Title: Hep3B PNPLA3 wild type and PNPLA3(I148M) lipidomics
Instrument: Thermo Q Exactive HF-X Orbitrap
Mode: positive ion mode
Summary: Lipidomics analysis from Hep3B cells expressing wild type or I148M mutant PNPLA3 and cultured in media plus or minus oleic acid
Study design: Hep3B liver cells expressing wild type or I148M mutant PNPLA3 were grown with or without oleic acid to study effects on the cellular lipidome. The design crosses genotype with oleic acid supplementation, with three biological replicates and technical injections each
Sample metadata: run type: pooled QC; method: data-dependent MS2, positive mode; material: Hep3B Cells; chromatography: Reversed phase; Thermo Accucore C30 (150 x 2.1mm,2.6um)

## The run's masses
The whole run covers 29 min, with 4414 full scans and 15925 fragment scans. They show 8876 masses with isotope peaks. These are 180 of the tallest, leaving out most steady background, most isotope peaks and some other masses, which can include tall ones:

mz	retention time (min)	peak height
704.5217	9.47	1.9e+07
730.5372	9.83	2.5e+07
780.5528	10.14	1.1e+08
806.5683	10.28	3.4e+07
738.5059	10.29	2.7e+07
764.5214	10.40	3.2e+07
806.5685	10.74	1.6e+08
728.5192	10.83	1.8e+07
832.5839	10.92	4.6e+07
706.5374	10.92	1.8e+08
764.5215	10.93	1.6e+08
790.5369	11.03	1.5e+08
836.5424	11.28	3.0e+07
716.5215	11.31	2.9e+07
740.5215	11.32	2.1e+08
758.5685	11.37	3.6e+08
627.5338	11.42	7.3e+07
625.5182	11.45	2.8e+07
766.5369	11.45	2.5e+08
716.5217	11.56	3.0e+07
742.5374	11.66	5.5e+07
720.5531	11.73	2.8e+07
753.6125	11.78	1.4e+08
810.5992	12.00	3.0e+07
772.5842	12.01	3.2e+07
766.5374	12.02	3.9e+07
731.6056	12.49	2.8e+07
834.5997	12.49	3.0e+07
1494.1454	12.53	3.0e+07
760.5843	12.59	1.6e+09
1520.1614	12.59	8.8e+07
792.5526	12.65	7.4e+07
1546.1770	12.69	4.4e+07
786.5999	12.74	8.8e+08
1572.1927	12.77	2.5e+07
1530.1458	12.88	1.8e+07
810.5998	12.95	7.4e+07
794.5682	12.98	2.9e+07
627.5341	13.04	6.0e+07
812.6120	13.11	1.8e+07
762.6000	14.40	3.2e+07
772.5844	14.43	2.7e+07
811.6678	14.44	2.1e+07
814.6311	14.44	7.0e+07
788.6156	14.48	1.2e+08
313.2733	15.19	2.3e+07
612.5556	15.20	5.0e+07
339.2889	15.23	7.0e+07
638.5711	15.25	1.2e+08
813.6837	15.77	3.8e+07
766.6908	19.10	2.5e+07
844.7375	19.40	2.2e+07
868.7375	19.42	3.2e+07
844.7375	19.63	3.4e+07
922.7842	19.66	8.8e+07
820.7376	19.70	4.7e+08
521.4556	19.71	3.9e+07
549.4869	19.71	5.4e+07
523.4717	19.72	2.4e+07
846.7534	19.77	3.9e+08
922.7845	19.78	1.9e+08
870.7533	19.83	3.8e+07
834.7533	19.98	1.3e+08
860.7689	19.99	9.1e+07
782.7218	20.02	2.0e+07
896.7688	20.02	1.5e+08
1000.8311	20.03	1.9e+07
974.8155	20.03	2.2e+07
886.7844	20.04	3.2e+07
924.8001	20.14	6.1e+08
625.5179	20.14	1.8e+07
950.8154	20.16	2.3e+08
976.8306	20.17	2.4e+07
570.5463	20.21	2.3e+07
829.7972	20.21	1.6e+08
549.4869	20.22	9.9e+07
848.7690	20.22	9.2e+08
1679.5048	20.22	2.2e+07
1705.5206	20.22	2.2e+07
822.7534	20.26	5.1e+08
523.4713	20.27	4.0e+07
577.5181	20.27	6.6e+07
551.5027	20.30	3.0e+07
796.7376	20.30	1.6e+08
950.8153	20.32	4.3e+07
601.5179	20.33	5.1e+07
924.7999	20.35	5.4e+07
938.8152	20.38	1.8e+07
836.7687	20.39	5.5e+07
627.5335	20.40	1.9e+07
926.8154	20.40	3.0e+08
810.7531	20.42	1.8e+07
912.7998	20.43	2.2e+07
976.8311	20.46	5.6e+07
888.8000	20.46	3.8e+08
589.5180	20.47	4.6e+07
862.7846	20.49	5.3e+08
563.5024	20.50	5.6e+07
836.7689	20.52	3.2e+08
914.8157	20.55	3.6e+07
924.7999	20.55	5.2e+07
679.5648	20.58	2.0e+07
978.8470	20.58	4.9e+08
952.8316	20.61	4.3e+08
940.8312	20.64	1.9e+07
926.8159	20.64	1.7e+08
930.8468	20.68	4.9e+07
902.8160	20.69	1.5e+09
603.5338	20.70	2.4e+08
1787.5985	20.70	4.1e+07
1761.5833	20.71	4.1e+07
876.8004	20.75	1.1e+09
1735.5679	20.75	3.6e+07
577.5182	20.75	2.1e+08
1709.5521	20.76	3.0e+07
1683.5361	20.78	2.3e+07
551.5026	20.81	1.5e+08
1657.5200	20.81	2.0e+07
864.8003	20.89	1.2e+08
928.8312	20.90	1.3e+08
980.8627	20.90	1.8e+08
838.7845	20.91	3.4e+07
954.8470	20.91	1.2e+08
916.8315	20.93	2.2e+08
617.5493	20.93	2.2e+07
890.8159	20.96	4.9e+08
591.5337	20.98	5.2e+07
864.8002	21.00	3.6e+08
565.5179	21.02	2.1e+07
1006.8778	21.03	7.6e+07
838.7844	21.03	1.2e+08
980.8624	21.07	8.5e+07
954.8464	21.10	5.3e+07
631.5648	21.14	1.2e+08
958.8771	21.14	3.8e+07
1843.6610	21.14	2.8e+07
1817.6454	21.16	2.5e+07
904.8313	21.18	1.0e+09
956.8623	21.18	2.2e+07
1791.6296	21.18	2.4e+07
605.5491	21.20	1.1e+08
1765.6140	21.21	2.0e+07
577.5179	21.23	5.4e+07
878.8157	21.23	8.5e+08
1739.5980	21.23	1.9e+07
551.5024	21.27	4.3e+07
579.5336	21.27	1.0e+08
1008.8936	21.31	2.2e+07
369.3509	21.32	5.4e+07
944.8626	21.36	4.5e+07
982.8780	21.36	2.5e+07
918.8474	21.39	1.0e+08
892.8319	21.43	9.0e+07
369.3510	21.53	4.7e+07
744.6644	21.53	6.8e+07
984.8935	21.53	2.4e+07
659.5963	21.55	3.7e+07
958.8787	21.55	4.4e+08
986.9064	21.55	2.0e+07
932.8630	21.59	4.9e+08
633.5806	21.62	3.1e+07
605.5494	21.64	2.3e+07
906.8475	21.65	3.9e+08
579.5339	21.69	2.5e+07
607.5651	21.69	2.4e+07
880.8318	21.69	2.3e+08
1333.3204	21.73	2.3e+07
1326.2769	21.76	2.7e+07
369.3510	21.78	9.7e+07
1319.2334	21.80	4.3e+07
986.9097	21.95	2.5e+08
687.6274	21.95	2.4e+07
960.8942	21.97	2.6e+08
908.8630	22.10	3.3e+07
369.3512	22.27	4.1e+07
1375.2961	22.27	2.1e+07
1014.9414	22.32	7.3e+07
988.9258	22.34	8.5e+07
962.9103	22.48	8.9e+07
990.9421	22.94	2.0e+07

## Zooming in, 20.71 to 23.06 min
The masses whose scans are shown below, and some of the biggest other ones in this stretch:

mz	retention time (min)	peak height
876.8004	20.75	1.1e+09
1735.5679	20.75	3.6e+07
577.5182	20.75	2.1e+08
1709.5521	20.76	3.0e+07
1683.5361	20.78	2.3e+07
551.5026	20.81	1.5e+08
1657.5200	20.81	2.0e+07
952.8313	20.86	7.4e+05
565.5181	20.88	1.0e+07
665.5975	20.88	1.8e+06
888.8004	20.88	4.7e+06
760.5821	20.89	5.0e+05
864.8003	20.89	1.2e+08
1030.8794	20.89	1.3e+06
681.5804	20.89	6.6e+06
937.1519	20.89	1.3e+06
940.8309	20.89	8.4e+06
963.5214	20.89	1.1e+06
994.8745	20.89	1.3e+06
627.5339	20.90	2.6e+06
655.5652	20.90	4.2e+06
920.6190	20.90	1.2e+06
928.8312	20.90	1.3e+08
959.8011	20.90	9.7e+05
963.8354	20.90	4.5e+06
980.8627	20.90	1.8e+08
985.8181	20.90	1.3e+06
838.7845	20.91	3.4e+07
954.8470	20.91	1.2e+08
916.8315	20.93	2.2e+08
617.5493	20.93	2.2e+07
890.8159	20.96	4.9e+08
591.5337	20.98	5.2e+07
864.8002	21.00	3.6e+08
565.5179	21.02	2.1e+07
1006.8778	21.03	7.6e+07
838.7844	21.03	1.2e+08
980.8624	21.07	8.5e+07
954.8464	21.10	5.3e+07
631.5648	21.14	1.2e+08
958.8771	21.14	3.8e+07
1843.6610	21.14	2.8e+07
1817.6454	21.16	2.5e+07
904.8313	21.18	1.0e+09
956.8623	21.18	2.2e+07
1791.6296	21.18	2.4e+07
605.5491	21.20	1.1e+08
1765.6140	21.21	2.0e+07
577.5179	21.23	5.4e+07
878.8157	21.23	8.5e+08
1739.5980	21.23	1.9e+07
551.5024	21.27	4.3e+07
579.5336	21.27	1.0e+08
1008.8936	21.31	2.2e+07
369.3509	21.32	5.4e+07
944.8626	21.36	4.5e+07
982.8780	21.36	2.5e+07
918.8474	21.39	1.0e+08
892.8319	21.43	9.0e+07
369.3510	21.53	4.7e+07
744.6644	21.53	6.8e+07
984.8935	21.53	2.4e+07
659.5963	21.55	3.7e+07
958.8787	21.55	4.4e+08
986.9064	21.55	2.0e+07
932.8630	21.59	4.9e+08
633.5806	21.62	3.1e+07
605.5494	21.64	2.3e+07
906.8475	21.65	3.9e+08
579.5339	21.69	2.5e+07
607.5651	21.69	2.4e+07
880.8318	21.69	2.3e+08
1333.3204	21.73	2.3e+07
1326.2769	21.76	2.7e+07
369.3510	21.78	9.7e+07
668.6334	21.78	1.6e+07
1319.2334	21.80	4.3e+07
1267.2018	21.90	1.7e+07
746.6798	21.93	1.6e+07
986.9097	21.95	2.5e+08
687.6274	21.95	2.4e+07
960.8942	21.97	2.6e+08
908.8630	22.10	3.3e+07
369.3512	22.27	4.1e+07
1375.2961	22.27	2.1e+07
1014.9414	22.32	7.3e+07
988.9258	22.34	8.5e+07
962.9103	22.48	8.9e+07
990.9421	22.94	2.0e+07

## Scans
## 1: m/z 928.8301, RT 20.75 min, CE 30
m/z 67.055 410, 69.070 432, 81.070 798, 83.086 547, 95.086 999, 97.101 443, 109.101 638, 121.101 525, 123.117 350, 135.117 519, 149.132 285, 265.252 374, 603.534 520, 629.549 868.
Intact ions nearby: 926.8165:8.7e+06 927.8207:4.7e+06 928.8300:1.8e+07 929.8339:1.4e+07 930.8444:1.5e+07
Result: Level 3: TG 56:4 | C59H106O6 | [M+NH4]+. Only the total of carbons and double bonds is known.
Peaks: 149.132: C11H17+; 135.117: C10H15+; 123.117: C9H15+; 121.101: C9H13+; 109.101: C8H13+; 97.101: C7H13+; 95.086: C7H11+; 83.086: C6H11+; 81.070: C6H9+; 69.070: C5H9+; 67.055: C5H7+

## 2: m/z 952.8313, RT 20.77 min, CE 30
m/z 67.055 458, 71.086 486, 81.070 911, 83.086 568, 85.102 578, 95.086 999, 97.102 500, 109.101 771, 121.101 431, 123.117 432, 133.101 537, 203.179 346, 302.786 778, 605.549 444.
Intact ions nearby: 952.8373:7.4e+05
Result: Ion formula C61H110NO6+; adduct and structure open.
Peaks: 203.179: C15H23+; 133.101: C10H13+; 123.117: C9H15+; 121.101: C9H13+; 109.101: C8H13+; 97.102: C7H13+; 95.086: C7H11+; 85.102: C6H13+; 83.086: C6H11+; 81.070: C6H9+; 71.086: C5H11+; 67.055: C5H7+

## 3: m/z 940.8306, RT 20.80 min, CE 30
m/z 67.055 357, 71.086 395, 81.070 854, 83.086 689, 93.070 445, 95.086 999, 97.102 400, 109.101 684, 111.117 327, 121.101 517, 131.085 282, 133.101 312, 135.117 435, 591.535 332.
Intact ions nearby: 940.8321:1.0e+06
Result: C60H110NO6+; most likely C60H106O6 as [M+NH4]+. No structure assigned.
Peaks: 591.535: C38H71O4+; 135.117: C10H15+; 133.101: C10H13+; 131.085: C10H11+; 121.101: C9H13+; 111.117: C8H15+; 109.101: C8H13+; 97.102: C7H13+; 95.086: C7H11+; 93.070: C7H9+; 83.086: C6H11+; 81.070: C6H9+; 71.086: C5H11+; 67.055: C5H7+

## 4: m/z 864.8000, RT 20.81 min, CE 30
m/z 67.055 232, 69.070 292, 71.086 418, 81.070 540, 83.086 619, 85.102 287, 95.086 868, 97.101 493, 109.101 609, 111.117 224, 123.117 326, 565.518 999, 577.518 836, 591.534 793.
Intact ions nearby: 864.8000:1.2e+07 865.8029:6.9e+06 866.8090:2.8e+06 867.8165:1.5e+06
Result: Level 3: TG 51:1 | C54H102O6 | [M+NH4]+. Sum composition; the individual chains are not resolved.
Peaks: 123.117: C9H15+; 111.117: C8H15+; 109.101: C8H13+; 97.101: C7H13+; 95.086: C7H11+; 85.102: C6H13+; 83.086: C6H11+; 81.070: C6H9+; 71.086: C5H11+; 69.070: C5H9+; 67.055: C5H7+

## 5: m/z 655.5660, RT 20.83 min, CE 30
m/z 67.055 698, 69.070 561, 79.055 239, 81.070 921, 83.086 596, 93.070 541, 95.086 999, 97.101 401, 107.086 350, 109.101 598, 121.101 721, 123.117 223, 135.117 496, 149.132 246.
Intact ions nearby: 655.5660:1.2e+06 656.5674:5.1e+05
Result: Best ion formula, uncertain: C43H75O4+.
Peaks: 149.132: C11H17+; 135.117: C10H15+; 123.117: C9H15+; 121.101: C9H13+; 109.101: C8H13+; 107.086: C8H11+; 97.101: C7H13+; 95.086: C7H11+; 93.070: C7H9+; 83.086: C6H11+; 81.070: C6H9+; 79.055: C6H7+; 69.070: C5H9+; 67.055: C5H7+

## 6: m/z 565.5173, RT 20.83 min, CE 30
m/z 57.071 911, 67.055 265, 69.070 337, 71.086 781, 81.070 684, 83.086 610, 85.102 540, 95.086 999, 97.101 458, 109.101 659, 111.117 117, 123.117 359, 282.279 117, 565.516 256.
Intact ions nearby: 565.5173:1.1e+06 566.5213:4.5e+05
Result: Ion formula C36H69O4+; adduct and structure open. Class: Glycerolipids.
Peaks: 565.516: C36H69O4+ precursor; 123.117: C9H15+; 111.117: C8H15+; 109.101: C8H13+; 97.101: C7H13+; 95.086: C7H11+; 85.102: C6H13+; 83.086: C6H11+; 81.070: C6H9+; 71.086: C5H11+; 69.070: C5H9+; 67.055: C5H7+; 57.071: C4H9+

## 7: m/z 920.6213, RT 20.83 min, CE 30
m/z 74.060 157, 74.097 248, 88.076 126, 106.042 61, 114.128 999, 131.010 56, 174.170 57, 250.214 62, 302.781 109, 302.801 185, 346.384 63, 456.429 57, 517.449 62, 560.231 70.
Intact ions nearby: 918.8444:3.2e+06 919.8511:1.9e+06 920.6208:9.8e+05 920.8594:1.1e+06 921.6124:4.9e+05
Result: No annotation. The spectrum may be mixed.

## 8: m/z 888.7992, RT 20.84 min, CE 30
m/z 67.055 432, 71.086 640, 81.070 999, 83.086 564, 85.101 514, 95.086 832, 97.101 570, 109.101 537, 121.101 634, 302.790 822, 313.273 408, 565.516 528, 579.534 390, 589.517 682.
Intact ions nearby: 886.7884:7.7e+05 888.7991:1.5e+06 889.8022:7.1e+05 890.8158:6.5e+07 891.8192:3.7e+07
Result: C56H106NO6+; most likely C56H102O6 as [M+NH4]+. No structure assigned. Class: Glycerolipids.
Peaks: 121.101: C9H13+; 109.101: C8H13+; 97.101: C7H13+; 95.086: C7H11+; 85.101: C6H13+; 83.086: C6H11+; 81.070: C6H9+; 71.086: C5H11+; 67.055: C5H7+

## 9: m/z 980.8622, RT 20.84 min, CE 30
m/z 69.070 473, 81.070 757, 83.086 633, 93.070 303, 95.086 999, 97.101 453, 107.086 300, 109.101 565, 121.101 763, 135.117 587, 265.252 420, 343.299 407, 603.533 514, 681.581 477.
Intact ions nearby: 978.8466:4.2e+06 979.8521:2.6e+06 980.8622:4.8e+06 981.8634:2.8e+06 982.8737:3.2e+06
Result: Level 3: TG 60:6 | C63H110O6 | [M+NH4]+.
Peaks: 135.117: C10H15+; 121.101: C9H13+; 109.101: C8H13+; 107.086: C8H11+; 97.101: C7H13+; 95.086: C7H11+; 93.070: C7H9+; 83.086: C6H11+; 81.070: C6H9+; 69.070: C5H9+

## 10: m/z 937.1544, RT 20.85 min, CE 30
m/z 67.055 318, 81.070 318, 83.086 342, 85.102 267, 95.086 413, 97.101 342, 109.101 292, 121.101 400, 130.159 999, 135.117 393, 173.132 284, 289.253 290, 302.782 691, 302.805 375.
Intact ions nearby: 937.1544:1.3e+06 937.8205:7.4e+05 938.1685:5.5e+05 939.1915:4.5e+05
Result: Unknown.

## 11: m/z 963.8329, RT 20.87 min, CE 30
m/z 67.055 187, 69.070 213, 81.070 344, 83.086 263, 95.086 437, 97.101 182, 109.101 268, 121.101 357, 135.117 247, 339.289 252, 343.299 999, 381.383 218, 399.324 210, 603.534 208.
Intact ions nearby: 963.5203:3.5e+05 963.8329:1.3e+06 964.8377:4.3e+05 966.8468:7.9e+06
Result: Appears at about the same time as scan 9, and together they fit one molecule, C63H110O6, as [M+NH4]+ there and [M+H]+ here. That would make the ion C63H111O6+.
Peaks: 135.117: C10H15+; 121.101: C9H13+; 109.101: C8H13+; 97.101: C7H13+; 95.086: C7H11+; 83.086: C6H11+; 81.070: C6H9+; 69.070: C5H9+; 67.055: C5H7+

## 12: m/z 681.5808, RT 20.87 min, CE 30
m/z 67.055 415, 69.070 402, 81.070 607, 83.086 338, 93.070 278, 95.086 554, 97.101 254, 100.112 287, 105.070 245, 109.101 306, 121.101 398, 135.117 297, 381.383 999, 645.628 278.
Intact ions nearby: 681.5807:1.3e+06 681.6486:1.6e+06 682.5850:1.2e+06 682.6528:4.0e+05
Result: Ion formula C45H77O4+; adduct and structure open. Class: Glycerolipids. The spectrum may be mixed.
Peaks: 135.117: C10H15+; 121.101: C9H13+; 109.101: C8H13+; 105.070: C8H9+; 97.101: C7H13+; 95.086: C7H11+; 93.070: C7H9+; 83.086: C6H11+; 81.070: C6H9+; 69.070: C5H9+; 67.055: C5H7+

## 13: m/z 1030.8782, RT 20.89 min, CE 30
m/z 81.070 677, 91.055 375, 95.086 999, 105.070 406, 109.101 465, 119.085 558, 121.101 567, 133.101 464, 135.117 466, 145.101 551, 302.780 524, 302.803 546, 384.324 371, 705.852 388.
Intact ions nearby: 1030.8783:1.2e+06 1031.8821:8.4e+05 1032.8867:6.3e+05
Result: Best ion formula, uncertain: C67H116NO6+.
Peaks: 145.101: C11H13+; 135.117: C10H15+; 133.101: C10H13+; 121.101: C9H13+; 119.085: C9H11+; 109.101: C8H13+; 105.070: C8H9+; 95.086: C7H11+; 91.055: C7H7+; 81.070: C6H9+

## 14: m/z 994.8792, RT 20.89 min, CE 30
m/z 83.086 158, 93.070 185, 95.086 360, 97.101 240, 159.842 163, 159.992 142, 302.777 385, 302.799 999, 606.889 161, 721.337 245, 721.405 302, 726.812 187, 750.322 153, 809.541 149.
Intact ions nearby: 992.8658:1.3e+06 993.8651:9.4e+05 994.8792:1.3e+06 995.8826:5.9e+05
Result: Best ion formula, uncertain: C62H117NNaO6+. Another ion of the same compound would help confirm this. Much of the strong signal is not assigned to this ion.

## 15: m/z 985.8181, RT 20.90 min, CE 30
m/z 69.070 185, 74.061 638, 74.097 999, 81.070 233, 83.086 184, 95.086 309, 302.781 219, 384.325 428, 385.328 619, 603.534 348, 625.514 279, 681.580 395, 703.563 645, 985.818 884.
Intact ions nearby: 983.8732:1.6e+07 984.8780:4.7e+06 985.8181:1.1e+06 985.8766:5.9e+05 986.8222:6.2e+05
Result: Elutes with scan 9, and the two masses fit one molecule, C63H110O6, as [M+NH4]+ there and [M+Na]+ here. That would make the ion C63H110NaO6+.
Peaks: 985.818: C63H110NaO6+ precursor; 703.563: C45H76NaO4+; 681.580: C43H78NaO4+; 603.534: C37H72NaO4+; 95.086: C7H11+; 83.086: C6H11+; 81.070: C6H9+; 69.070: C5H9+

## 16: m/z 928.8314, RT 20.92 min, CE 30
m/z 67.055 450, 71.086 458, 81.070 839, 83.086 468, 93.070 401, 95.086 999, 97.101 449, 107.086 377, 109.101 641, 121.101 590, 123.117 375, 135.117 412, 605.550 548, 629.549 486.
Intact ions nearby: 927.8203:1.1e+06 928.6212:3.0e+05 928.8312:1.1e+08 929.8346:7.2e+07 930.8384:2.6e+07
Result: Lipid: TG 56:4 (C59H106O6, [M+NH4]+).
Peaks: 135.117: C10H15+; 123.117: C9H15+; 121.101: C9H13+; 109.101: C8H13+; 107.086: C8H11+; 97.101: C7H13+; 95.086: C7H11+; 93.070: C7H9+; 83.086: C6H11+; 81.070: C6H9+; 71.086: C5H11+; 67.055: C5H7+

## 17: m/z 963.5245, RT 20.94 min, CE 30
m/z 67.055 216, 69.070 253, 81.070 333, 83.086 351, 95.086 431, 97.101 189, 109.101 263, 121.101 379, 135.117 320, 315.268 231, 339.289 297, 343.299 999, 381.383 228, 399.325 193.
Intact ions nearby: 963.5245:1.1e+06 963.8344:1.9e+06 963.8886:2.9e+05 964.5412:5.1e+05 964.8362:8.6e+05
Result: Unassigned. The spectrum may be mixed.

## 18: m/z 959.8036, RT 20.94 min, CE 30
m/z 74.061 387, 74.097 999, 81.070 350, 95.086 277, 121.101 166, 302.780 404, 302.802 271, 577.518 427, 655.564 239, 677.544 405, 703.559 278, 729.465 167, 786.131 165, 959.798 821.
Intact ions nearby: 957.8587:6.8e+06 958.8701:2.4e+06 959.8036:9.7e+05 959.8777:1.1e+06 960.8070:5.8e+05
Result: Unassigned. The spectrum may be mixed.

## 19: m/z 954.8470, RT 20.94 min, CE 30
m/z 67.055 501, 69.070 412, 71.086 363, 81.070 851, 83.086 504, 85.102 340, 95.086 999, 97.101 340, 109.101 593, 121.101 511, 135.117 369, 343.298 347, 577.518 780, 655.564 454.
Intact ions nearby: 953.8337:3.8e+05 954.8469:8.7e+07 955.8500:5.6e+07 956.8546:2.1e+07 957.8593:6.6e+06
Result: [M+NH4]+ of TG 58:5, C61H108O6 (rule-based lipid annotation).
Peaks: 135.117: C10H15+; 121.101: C9H13+; 109.101: C8H13+; 97.101: C7H13+; 95.086: C7H11+; 85.102: C6H13+; 83.086: C6H11+; 81.070: C6H9+; 71.086: C5H11+; 69.070: C5H9+; 67.055: C5H7+

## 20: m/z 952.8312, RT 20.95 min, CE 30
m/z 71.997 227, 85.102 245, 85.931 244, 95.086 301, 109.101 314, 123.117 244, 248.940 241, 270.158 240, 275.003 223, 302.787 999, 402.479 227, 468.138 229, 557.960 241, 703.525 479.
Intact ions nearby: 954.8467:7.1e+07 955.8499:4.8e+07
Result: Ion formula C61H110NO6+; adduct and structure open. Much of the strong signal is not assigned to this ion.

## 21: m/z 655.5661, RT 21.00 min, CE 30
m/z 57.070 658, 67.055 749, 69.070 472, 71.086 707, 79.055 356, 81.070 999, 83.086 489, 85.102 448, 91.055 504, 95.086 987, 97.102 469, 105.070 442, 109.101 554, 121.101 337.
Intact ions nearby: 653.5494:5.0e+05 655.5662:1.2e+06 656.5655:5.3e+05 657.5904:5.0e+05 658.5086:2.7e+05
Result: Best ion formula, uncertain: C43H75O4+.
Peaks: 121.101: C9H13+; 109.101: C8H13+; 105.070: C8H9+; 97.102: C7H13+; 95.086: C7H11+; 91.055: C7H7+; 85.102: C6H13+; 83.086: C6H11+; 81.070: C6H9+; 79.055: C6H7+; 71.086: C5H11+; 69.070: C5H9+; 67.055: C5H7+; 57.070: C4H9+

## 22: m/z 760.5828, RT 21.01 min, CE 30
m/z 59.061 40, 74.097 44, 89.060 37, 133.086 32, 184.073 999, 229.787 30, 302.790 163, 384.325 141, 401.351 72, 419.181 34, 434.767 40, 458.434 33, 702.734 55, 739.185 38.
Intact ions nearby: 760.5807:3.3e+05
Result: [M+H]+ of PC 34:1, C42H82NO8P (rule-based lipid annotation). Only the total of carbons and double bonds is known.
Peaks: 184.073: C5H15NO4P+; 74.097: C4H12N+

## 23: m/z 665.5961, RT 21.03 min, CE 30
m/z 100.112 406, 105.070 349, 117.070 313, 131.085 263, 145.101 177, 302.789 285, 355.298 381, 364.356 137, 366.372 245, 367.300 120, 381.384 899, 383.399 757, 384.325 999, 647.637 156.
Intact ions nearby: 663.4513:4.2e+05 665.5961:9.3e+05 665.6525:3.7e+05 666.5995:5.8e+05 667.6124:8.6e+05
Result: Unassigned.

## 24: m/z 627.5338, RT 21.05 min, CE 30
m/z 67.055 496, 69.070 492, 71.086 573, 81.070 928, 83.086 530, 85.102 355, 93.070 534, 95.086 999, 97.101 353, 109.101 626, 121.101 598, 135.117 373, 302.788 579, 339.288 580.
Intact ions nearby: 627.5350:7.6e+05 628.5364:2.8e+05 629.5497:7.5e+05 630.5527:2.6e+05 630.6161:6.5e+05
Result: C41H71O4+; most likely C41H72O5 as [M+H-H2O]+. No structure assigned. Class: Glycerolipids.
Peaks: 135.117: C10H15+; 121.101: C9H13+; 109.101: C8H13+; 97.101: C7H13+; 95.086: C7H11+; 93.070: C7H9+; 85.102: C6H13+; 83.086: C6H11+; 81.070: C6H9+; 71.086: C5H11+; 69.070: C5H9+; 67.055: C5H7+

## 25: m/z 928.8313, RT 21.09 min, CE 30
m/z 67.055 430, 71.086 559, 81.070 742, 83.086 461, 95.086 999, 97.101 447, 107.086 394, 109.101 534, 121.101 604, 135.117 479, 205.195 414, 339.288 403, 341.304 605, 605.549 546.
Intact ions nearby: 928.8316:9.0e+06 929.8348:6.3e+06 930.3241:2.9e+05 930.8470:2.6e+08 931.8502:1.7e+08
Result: C59H110NO6+; most likely C59H106O6 as [M+NH4]+. No structure assigned.
Peaks: 205.195: C15H25+; 135.117: C10H15+; 121.101: C9H13+; 109.101: C8H13+; 107.086: C8H11+; 97.101: C7H13+; 95.086: C7H11+; 83.086: C6H11+; 81.070: C6H9+; 71.086: C5H11+; 67.055: C5H7+

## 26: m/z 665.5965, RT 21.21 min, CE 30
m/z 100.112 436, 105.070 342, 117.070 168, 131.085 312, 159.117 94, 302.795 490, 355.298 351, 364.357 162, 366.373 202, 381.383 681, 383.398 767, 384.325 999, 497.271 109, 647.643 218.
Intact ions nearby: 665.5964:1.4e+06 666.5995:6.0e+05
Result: Unknown.

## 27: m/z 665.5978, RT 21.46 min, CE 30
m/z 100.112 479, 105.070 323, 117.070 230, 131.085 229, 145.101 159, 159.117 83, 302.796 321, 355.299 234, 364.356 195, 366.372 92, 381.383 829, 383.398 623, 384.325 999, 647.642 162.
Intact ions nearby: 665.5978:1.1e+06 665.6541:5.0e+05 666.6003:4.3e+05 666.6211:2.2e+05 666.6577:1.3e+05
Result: No confident match or formula.

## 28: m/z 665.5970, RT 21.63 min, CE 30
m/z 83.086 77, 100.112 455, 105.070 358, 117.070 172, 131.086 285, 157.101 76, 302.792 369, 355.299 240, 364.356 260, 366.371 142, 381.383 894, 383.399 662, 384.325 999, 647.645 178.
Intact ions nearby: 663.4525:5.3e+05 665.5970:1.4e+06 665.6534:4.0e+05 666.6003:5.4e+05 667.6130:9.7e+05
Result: Not annotated.

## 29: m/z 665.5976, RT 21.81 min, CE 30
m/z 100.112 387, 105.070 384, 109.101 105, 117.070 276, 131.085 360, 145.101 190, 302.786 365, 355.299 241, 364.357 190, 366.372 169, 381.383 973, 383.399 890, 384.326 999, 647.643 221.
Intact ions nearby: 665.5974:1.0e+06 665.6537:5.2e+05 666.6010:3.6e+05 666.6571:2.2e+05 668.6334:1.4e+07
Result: No annotation.

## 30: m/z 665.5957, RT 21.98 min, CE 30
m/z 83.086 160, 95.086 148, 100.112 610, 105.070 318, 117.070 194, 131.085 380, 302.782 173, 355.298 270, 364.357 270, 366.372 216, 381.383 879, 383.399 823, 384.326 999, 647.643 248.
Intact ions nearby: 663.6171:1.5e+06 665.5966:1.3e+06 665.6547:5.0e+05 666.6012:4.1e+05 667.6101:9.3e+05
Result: No annotation.

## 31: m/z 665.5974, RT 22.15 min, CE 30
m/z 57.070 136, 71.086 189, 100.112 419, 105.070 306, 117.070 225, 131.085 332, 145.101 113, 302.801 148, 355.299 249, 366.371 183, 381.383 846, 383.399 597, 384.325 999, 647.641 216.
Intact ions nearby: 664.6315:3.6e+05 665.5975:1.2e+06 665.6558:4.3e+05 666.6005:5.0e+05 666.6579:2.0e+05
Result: Not annotated.

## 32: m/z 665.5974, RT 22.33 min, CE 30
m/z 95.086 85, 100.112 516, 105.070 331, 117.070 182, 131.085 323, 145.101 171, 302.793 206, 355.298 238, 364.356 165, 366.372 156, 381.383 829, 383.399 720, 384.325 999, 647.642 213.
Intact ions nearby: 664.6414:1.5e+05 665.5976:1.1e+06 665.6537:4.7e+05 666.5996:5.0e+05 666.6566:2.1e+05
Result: Not annotated.

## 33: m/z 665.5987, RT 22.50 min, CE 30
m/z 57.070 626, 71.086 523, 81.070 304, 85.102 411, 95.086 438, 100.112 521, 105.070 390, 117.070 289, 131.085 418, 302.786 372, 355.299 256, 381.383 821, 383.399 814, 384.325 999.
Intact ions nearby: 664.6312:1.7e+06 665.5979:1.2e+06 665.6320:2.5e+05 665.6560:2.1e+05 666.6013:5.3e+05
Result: No confident match or formula.

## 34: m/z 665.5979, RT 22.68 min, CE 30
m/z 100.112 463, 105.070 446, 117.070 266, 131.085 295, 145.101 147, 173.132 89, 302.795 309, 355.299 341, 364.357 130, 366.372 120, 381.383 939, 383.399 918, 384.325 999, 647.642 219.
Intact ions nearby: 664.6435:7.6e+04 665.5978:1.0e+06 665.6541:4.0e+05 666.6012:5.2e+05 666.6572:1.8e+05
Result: No annotation.

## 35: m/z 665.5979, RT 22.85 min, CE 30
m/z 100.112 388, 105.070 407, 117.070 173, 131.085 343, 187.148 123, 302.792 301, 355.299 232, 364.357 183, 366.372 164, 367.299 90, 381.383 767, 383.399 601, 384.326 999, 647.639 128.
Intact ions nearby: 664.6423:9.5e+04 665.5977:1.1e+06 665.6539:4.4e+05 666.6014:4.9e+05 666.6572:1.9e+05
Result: Unassigned.

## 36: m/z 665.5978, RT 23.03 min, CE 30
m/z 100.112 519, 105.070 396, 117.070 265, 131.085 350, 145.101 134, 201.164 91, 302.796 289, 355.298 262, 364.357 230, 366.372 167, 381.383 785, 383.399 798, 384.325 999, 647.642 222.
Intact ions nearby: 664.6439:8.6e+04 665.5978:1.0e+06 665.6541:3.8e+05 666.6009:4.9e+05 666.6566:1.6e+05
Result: No confident match or formula.

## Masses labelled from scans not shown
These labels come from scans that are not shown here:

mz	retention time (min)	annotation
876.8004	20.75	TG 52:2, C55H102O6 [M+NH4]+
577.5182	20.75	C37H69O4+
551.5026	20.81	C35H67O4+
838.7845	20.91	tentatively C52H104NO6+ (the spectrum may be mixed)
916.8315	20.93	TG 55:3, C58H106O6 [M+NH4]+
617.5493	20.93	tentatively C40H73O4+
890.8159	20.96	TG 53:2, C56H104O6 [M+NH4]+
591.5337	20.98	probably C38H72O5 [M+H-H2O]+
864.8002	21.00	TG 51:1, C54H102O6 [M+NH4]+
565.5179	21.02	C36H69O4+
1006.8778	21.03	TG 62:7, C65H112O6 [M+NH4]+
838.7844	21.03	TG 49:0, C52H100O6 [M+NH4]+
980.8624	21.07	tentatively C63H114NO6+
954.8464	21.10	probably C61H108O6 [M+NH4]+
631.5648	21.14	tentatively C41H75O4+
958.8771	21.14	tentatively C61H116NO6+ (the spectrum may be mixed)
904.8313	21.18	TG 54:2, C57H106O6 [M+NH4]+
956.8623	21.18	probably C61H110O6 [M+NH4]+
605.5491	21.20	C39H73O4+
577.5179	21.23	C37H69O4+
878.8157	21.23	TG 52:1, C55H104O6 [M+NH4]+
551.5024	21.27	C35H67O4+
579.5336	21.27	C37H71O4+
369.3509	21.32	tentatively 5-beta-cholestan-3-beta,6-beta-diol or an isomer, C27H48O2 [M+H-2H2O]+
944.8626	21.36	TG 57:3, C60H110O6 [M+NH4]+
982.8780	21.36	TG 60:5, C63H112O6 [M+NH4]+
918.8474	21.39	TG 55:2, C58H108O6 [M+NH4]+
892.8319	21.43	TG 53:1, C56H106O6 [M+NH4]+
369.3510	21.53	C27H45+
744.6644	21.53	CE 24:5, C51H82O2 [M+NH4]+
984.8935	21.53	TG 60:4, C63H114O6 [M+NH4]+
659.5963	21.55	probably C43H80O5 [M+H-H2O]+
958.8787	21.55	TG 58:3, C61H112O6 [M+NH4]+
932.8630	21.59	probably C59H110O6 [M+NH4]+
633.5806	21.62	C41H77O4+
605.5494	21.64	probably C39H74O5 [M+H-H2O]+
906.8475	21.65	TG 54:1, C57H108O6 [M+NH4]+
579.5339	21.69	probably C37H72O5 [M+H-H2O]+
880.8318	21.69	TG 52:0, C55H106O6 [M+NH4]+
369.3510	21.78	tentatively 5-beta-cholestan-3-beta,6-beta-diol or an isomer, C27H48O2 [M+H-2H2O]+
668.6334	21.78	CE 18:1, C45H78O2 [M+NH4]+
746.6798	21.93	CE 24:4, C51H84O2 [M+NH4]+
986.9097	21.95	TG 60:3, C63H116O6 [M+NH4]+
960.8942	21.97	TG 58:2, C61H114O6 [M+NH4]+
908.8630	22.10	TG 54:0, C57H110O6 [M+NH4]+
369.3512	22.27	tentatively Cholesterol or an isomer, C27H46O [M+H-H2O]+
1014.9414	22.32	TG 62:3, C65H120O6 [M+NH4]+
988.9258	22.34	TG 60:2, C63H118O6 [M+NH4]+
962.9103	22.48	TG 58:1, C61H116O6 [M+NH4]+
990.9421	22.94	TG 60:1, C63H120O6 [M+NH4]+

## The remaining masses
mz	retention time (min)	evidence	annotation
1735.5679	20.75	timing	probably [2M+NH4]+ of the molecule that gives 876.8004 (TG 52:2)
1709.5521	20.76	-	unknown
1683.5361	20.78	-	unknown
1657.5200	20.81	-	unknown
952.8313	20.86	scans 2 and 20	C61H110NO6+
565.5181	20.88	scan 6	C36H69O4+
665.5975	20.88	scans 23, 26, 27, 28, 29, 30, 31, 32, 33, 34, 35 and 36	unknown
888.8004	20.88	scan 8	probably C56H102O6 [M+NH4]+
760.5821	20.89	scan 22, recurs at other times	PC 34:1, C42H82NO8P [M+H]+ (perhaps background, or a peak's tail)
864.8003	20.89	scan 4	TG 51:1, C54H102O6 [M+NH4]+
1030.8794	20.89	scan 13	tentatively C67H116NO6+
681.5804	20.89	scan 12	C45H77O4+ (the spectrum may be mixed)
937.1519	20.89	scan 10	unknown
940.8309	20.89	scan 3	probably C60H106O6 [M+NH4]+
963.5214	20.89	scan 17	unknown
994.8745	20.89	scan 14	tentatively C62H117NNaO6+ (the spectrum may be mixed)
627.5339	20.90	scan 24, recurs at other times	probably C41H72O5 [M+H-H2O]+ (perhaps background, or a peak's tail)
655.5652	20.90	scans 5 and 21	tentatively C43H75O4+
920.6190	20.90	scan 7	unknown
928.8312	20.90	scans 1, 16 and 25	TG 56:4, C59H106O6 [M+NH4]+
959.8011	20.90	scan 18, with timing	probably [M+Na]+ of the molecule that gives 954.8470 (TG 58:5)
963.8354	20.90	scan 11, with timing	probably [M+H]+ of the molecule that gives 980.8627 (TG 60:6)
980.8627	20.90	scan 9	TG 60:6, C63H110O6 [M+NH4]+
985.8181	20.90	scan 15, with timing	probably [M+Na]+ of the molecule that gives 980.8627 (TG 60:6)
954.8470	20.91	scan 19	TG 58:5, C61H108O6 [M+NH4]+
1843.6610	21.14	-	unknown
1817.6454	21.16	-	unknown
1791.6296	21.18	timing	probably [2M+NH4]+ of the molecule that gives 904.8313 (TG 54:2)
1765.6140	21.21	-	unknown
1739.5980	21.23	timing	probably [2M+NH4]+ of the molecule that gives 878.8157 (TG 52:1)
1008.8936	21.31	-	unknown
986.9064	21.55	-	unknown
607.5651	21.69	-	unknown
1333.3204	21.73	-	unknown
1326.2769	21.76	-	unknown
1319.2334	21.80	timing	probably [2M+NH4]+ of the molecule that gives 668.6334 (CE 18:1)
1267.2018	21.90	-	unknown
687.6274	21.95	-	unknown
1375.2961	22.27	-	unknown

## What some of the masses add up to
- At 20.75 min, 2 masses probably come from one molecule, TG 52:2 (C55H102O6): 876.8004 [M+NH4]+ and 1735.5679 [2M+NH4]+.
- At 20.90 min, 3 masses probably come from one molecule, TG 60:6 (C63H110O6): 980.8627 [M+NH4]+, 963.8354 [M+H]+ and 985.8181 [M+Na]+.
- At 20.91 min, 2 masses probably come from one molecule, TG 58:5 (C61H108O6): 954.8470 [M+NH4]+ and 959.8011 [M+Na]+.
- At 21.18 min, 2 masses probably come from one molecule, TG 54:2 (C57H106O6): 904.8313 [M+NH4]+ and 1791.6296 [2M+NH4]+.
- At 21.23 min, 2 masses probably come from one molecule, TG 52:1 (C55H104O6): 878.8157 [M+NH4]+ and 1739.5980 [2M+NH4]+.
- At 21.78 min, 2 masses probably come from one molecule, CE 18:1 (C45H78O2): 668.6334 [M+NH4]+ and 1319.2334 [2M+NH4]+.